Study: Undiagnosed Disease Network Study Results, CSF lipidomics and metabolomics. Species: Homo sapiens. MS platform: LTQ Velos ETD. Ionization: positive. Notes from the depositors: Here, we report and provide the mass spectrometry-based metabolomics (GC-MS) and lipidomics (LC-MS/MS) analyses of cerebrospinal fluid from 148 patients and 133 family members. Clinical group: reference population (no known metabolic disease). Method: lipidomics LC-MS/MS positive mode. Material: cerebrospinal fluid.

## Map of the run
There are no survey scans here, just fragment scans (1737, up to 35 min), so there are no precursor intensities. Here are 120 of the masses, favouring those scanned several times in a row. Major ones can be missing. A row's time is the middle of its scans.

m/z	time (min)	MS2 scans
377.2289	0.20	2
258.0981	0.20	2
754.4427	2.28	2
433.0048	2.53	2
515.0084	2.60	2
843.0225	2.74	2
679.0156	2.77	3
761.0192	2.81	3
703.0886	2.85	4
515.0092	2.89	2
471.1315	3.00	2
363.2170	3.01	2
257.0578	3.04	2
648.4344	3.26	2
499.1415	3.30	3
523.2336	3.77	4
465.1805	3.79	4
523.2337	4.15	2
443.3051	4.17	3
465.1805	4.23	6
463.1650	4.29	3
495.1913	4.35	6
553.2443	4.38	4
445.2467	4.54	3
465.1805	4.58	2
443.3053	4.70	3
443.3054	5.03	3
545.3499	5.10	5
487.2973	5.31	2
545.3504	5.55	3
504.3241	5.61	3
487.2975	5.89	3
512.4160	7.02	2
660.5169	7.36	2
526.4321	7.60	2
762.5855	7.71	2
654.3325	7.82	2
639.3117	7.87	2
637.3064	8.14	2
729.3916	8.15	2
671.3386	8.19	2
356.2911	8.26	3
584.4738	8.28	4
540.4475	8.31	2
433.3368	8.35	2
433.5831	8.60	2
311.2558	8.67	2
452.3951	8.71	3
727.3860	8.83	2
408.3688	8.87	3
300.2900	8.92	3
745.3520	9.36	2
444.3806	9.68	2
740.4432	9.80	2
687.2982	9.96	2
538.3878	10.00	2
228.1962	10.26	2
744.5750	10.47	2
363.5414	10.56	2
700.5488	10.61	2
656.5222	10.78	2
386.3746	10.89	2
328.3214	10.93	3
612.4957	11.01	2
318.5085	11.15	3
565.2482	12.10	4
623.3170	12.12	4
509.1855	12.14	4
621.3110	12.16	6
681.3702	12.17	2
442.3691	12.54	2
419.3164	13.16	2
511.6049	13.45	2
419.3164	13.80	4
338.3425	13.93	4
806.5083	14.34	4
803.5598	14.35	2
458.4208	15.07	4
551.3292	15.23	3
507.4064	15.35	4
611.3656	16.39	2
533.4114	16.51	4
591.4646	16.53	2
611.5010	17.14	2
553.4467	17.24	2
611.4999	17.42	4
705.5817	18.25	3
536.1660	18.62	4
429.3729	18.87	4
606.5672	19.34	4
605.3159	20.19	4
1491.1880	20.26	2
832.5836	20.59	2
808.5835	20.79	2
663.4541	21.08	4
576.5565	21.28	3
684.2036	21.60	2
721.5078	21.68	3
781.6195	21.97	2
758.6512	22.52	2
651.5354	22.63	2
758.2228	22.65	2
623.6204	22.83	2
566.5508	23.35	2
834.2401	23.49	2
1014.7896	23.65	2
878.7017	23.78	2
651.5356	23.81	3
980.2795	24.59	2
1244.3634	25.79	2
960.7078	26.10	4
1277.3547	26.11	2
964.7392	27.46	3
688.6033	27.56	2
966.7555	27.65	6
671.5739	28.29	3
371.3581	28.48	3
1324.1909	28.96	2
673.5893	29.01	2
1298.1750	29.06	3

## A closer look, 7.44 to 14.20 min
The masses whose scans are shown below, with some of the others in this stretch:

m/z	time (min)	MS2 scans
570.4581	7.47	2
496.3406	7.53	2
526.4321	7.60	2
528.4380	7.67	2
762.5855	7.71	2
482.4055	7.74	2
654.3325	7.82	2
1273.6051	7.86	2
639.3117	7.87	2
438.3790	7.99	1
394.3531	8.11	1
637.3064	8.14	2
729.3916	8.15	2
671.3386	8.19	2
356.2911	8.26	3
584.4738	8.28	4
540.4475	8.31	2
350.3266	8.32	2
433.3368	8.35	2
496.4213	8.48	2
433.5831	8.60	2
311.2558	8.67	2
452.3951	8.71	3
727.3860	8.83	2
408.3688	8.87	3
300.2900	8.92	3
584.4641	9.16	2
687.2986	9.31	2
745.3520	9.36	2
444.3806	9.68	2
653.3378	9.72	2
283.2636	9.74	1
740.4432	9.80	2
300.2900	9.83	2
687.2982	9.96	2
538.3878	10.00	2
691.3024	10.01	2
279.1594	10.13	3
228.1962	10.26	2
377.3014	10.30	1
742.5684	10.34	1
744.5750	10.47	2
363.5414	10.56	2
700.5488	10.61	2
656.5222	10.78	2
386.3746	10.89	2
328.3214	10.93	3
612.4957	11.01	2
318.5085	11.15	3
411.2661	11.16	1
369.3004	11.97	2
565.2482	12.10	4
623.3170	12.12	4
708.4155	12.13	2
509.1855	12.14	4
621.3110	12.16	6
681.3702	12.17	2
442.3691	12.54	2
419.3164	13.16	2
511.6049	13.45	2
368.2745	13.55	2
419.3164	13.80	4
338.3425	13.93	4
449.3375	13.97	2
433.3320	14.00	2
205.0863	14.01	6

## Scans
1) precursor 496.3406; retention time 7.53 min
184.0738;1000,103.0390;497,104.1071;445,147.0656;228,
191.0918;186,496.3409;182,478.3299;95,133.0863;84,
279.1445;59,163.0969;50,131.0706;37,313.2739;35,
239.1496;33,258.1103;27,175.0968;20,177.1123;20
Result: lysophosphatidylcholine; LPC 16:0; C24H50NO7P; [M+H]+. The spectrum gives chain length, not branching or attachment site.
Fragment ions: 496.3409 = C24H51NO7P+ precursor; 478.3299 = C24H49NO6P+ loss of H2O; 184.0738 = C5H15NO4P+; 163.0969 = C7H15O4+; 147.0656 = C6H11O4+; 104.1071 = C5H14NO+; 103.0390 = C4H7O3+

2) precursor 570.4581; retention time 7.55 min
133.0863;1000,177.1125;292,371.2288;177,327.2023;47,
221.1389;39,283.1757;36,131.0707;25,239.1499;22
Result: Likely formula C29H60O9 ([M+NH4]+, ion C29H64NO9+). (p = 0.92).
Fragment ions: 371.2288 = C16H35O9+; 327.2023 = C14H31O8+; 177.1125 = C8H17O4+; 133.0863 = C6H13O3+
Ranked candidates for C29H60O9 [M+NH4]+: CCCCCCCCCCCC(C)OCCOCCOCCOCCOCCOCCOCCOCCO: 0.27; CCCCCCCCCCCCCOCCOCCOCCOCCOCCOCCOCCOCCO: 0.18; something else: 0.55

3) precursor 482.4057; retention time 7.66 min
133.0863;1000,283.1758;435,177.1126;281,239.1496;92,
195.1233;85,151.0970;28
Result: Likely formula C25H52O7 ([M+NH4]+, ion C25H56NO7+). (p = 0.90).
Fragment ions: 283.1758 = C12H27O7+; 239.1496 = C10H23O6+; 195.1233 = C8H19O5+
Ranked candidates for C25H52O7 [M+NH4]+: CCCCCCCCCCCCCOCCOCCOCCOCCOCCOCCO: 0.24; CCCCCCCCCCCC(C)OCCOCCOCCOCCOCCOCCO (in silico): 0.08; something else: 0.68

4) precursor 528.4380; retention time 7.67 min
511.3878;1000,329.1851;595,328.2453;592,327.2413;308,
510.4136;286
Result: Composition C27H60NO8+; not identified further. What was isolated is the M+2 isotope of that ion.

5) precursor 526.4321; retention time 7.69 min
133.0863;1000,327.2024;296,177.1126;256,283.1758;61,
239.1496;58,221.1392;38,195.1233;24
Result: Likely formula C27H56O8 ([M+NH4]+, ion C27H60NO8+). (p = 0.98). Class: Organooxygen compounds.
Fragment ions: 327.2024 = C14H31O8+; 283.1758 = C12H27O7+; 239.1496 = C10H23O6+
Ranked candidates for C27H56O8 [M+NH4]+: CCCCCCCCCCCCCOCCOCCOCCOCCOCCOCCOCCO: 0.17; CCCCCCCCCCCC(C)OCCOCCOCCOCCOCCOCCOCCO (in silico): 0.09; something else: 0.74

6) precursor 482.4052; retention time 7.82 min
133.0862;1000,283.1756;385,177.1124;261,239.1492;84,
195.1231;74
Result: Likely formula C25H52O7 ([M+NH4]+, ion C25H56NO7+). (p = 0.90).
Fragment ions: 283.1756 = C12H27O7+; 239.1492 = C10H23O6+; 195.1231 = C8H19O5+
Ranked candidates for C25H52O7 [M+NH4]+: CCCCCCCCCCCCCOCCOCCOCCOCCOCCOCCO: 0.24; CCCCCCCCCCCC(C)OCCOCCOCCOCCOCCOCCO (in silico): 0.08; something else: 0.68

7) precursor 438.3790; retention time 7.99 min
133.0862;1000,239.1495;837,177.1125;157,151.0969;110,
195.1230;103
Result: Likely formula C23H48O6 ([M+NH4]+, ion C23H52NO6+). (p = 0.92).
Fragment ions: 239.1495 = C10H23O6+; 195.1230 = C8H19O5+; 151.0969 = C6H15O4+
Ranked candidates for C23H48O6 [M+NH4]+: 2-[2-[2-[2-(2-tridecoxyethoxy)ethoxy]ethoxy]ethoxy]ethanol, CCCCCCCCCCCCCOCCOCCOCCOCCOCCO: 0.13; CCCCCCCCCCCC(C)OCCOCCOCCOCCOCCO (in silico): 0.12; something else: 0.75

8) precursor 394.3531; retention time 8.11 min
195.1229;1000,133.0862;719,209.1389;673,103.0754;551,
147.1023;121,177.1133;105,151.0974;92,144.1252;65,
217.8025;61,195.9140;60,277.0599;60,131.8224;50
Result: Likely formula C21H44O5 ([M+NH4]+, ion C21H48NO5+). (p = 0.79).
Fragment ions: 209.1389 = C9H21O5+; 195.1229 = C8H19O5+; 151.0974 = C6H15O4+; 147.1023 = C7H15O3+; 103.0754 = C5H11O2+
Ranked candidates for C21H44O5 [M+NH4]+: 2-[2-[2-(2-tridecoxyethoxy)ethoxy]ethoxy]ethanol, CCCCCCCCCCCCCOCCOCCOCCOCCO: 0.44; 1-[2-[2-[2-(2-methoxyethoxy)ethoxy]ethoxy]ethoxy]dodecane, CCCCCCCCCCCCOCCOCCOCCOCCOC: 0.03; something else: 0.53

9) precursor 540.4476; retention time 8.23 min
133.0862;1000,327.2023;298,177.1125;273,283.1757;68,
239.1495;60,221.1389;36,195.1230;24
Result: [M+NH4]+ of C28H58O8; a weak lead is CCCCCCCCCCCCCCOCCOCCOCCOCCOCCOCCOCCO or something close to it. (p = 0.51).
Fragment ions: 327.2023 = C14H31O8+; 283.1757 = C12H27O7+; 239.1495 = C10H23O6+

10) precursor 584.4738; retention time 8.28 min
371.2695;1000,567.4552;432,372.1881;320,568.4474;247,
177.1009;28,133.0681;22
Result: Ion formula probably C30H66NO9+. A better scan would help confirm this. Much of the strong signal is not assigned to this ion.

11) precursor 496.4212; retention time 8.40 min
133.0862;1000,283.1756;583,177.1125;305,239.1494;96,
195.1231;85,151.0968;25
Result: Likely formula C26H54O7 ([M+NH4]+, ion C26H58NO7+). (p = 0.96). Class: Organooxygen compounds.
Fragment ions: 283.1756 = C12H27O7+; 239.1494 = C10H23O6+; 195.1231 = C8H19O5+
Ranked candidates for C26H54O7 [M+NH4]+: 3,6,9,12,15,18-Hexaoxadotriacontan-1-ol, CCCCCCCCCCCCCCOCCOCCOCCOCCOCCOCCO: 0.43; CCCCCCCCCCCCC(C)OCCOCCOCCOCCOCCOCCO (in silico): 0.07; something else: 0.50

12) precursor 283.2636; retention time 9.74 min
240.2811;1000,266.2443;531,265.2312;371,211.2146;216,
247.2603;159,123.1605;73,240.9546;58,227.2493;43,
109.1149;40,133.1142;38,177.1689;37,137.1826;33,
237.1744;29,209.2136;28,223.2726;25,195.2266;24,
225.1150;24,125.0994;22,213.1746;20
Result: Ion formula probably C18H35O2+.

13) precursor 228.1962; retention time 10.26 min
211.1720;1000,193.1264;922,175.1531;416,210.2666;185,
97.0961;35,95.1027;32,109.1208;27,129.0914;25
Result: Ion formula probably C13H26NO2+. Much of the strong signal is not assigned to this ion.

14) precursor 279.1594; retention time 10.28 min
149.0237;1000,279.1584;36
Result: [M+H]+ of C16H22O4; a weak lead is Dibutyl phthalate, CCCCOC(=O)c1ccccc1C(=O)OCCCC or something close to it. (p = 0.52).
Fragment ions: 279.1584 = C16H23O4+ precursor; 149.0237 = C8H5O3+

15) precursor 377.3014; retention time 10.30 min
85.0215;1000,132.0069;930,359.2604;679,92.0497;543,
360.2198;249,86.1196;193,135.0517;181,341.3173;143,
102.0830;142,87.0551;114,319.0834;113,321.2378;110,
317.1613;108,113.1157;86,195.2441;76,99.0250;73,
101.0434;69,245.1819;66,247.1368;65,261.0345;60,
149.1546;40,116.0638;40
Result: Precursor loses C4H8 to 321.2378. By mass alone: 92.0497 C6H6N+, 87.0551 C3H7N2O+.

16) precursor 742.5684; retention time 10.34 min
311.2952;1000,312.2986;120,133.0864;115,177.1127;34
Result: [M+NH4]+ of C38H76O12; a weak lead is CCCCCCCCCCCCCCCCCC(=O)OCCOCCOCCOCCOCCOCCOCCOCCOCCOCCO or something close to it. (p = 0.69).
Fragment ions: 311.2952 = C20H39O2+; 133.0864 = C6H13O3+

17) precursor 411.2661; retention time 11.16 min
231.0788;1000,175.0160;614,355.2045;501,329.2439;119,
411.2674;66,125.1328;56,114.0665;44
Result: Ion formula probably C23H40O4P+. (p = 0.66).
Fragment ions: 411.2674 = C23H40O4P+ precursor; 355.2045 = C19H32O4P+ loss of C4H8; 231.0788 = C10H16O4P+; 175.0160 = C6H8O4P+; 125.1328 = C9H17+
Ranked candidates for C23H39O4P [M+H]+: CCCCOP(=O)(OCCCC)Oc1ccc(C2CCC(CCC)CC2)cc1 (in silico): 0.16; something else: 0.84

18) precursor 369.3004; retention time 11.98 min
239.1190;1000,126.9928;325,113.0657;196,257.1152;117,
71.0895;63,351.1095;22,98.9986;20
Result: Ion formula probably C22H41O4+. Much of the strong signal is not assigned to this ion.

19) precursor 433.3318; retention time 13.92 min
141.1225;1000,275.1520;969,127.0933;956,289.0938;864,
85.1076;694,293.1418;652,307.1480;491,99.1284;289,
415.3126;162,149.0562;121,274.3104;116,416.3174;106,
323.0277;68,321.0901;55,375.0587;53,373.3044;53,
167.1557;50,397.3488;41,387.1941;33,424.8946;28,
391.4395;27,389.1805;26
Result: Ion formula probably C27H45O4+. A better scan would help confirm this. Much of the strong signal is not assigned to this ion.

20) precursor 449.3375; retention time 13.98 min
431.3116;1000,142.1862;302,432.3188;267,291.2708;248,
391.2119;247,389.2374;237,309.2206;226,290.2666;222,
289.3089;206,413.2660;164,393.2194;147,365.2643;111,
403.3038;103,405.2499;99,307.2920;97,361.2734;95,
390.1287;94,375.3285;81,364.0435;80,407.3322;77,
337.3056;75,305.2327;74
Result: Ion formula probably C26H45N2O4+. A better scan would help confirm this. Much of the strong signal is not assigned to this ion.

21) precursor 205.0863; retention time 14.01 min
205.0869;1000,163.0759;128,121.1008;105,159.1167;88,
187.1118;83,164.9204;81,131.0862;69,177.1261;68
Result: Ion formula probably C12H13O3+.

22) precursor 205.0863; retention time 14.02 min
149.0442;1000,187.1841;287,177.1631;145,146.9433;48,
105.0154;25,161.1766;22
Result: Ion formula probably C12H13O3+. A better scan would help confirm this. Much of the strong signal is not assigned to this ion.

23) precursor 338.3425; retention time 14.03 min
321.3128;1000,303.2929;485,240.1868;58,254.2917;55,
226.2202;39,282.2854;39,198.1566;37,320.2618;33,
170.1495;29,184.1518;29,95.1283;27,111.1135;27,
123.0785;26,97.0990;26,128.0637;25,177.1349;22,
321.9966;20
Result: Composition C22H44NO+; not identified further. A better scan would help confirm this.

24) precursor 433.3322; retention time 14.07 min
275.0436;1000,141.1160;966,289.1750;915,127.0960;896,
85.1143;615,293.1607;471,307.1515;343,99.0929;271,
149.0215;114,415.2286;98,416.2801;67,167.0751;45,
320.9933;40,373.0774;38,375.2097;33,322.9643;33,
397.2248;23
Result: Ion formula probably C27H45O4+. A better scan would help confirm this. Much of the strong signal is not assigned to this ion.

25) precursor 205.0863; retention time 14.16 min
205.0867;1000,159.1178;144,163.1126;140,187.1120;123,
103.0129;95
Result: Composition C12H13O3+; not identified further. A better scan would help confirm this.

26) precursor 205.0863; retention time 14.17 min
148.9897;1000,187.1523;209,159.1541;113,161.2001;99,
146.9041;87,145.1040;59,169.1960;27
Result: Composition C12H13O3+; not identified further. A better scan would help confirm this. Much of the strong signal is not assigned to this ion.

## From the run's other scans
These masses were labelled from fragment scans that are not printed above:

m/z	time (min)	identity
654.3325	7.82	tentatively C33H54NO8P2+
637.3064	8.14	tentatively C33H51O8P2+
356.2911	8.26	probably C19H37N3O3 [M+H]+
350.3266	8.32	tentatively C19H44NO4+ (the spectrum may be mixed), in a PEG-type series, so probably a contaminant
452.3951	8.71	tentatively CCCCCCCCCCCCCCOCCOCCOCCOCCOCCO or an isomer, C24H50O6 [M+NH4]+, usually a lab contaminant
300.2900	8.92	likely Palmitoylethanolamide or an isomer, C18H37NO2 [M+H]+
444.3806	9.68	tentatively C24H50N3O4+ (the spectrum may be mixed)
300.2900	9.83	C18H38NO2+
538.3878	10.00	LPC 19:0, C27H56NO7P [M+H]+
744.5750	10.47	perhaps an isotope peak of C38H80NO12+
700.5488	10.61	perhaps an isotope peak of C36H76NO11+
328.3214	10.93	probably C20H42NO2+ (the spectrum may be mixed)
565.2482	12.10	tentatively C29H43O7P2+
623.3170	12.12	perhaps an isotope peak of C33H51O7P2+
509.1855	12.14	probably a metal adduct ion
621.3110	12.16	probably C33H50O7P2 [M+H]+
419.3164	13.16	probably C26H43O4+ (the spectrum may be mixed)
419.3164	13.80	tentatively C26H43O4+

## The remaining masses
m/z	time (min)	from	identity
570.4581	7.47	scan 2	probably C29H60O9 [M+NH4]+, in a PEG-type series, so probably a contaminant
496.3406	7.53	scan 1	LPC 16:0, C24H50NO7P [M+H]+
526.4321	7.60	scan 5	probably C27H56O8 [M+NH4]+, in a PEG-type series, so probably a contaminant
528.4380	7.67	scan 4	perhaps an isotope peak of C27H60NO8+
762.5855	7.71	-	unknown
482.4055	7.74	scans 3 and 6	probably C25H52O7 [M+NH4]+, in a PEG-type series, so probably a contaminant
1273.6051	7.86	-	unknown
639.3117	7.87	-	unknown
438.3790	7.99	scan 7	probably C23H48O6 [M+NH4]+, in a PEG-type series, so probably a contaminant
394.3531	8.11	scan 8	probably C21H44O5 [M+NH4]+, in a PEG-type series, so probably a contaminant
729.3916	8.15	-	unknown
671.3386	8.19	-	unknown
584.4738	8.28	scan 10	tentatively C30H66NO9+ (the spectrum may be mixed), in a PEG-type series, so probably a contaminant
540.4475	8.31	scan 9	tentatively CCCCCCCCCCCCCCOCCOCCOCCOCCOCCOCCOCCO or an isomer, C28H58O8 [M+NH4]+, usually a lab contaminant
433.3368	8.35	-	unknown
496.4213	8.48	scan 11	probably C26H54O7 [M+NH4]+, in a PEG-type series, so probably a contaminant
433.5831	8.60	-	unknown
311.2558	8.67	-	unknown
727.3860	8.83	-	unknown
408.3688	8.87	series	probably a PEG-type polymer or detergent, one of a series with steps of C2H4O
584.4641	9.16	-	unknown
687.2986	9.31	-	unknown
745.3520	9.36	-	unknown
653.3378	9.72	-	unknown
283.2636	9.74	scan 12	tentatively C18H35O2+
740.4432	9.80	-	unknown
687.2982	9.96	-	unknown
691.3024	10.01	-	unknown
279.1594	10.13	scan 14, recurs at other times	tentatively Dibutyl phthalate or an isomer, C16H22O4 [M+H]+, usually a lab contaminant (perhaps background, or a peak's tail)
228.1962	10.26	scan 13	tentatively C13H26NO2+ (the spectrum may be mixed)
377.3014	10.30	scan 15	unknown
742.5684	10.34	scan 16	tentatively CCCCCCCCCCCCCCCCCC(=O)OCCOCCOCCOCCOCCOCCOCCOCCOCCOCCO or an isomer, C38H76O12 [M+NH4]+, usually a lab contaminant
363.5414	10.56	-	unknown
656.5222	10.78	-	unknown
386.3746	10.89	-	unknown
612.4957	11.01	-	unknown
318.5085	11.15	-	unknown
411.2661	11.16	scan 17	tentatively C23H40O4P+
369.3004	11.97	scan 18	tentatively C22H41O4+ (the spectrum may be mixed)
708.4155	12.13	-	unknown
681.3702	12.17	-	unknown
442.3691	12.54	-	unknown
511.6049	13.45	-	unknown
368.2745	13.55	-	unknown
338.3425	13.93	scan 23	probably C22H44NO+
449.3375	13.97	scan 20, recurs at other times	tentatively C26H45N2O4+ (the spectrum may be mixed) (perhaps background, or a peak's tail)
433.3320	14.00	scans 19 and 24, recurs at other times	tentatively C27H45O4+ (the spectrum may be mixed) (perhaps background, or a peak's tail)
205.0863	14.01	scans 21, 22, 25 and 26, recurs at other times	tentatively C12H13O3+ (perhaps background, or a peak's tail)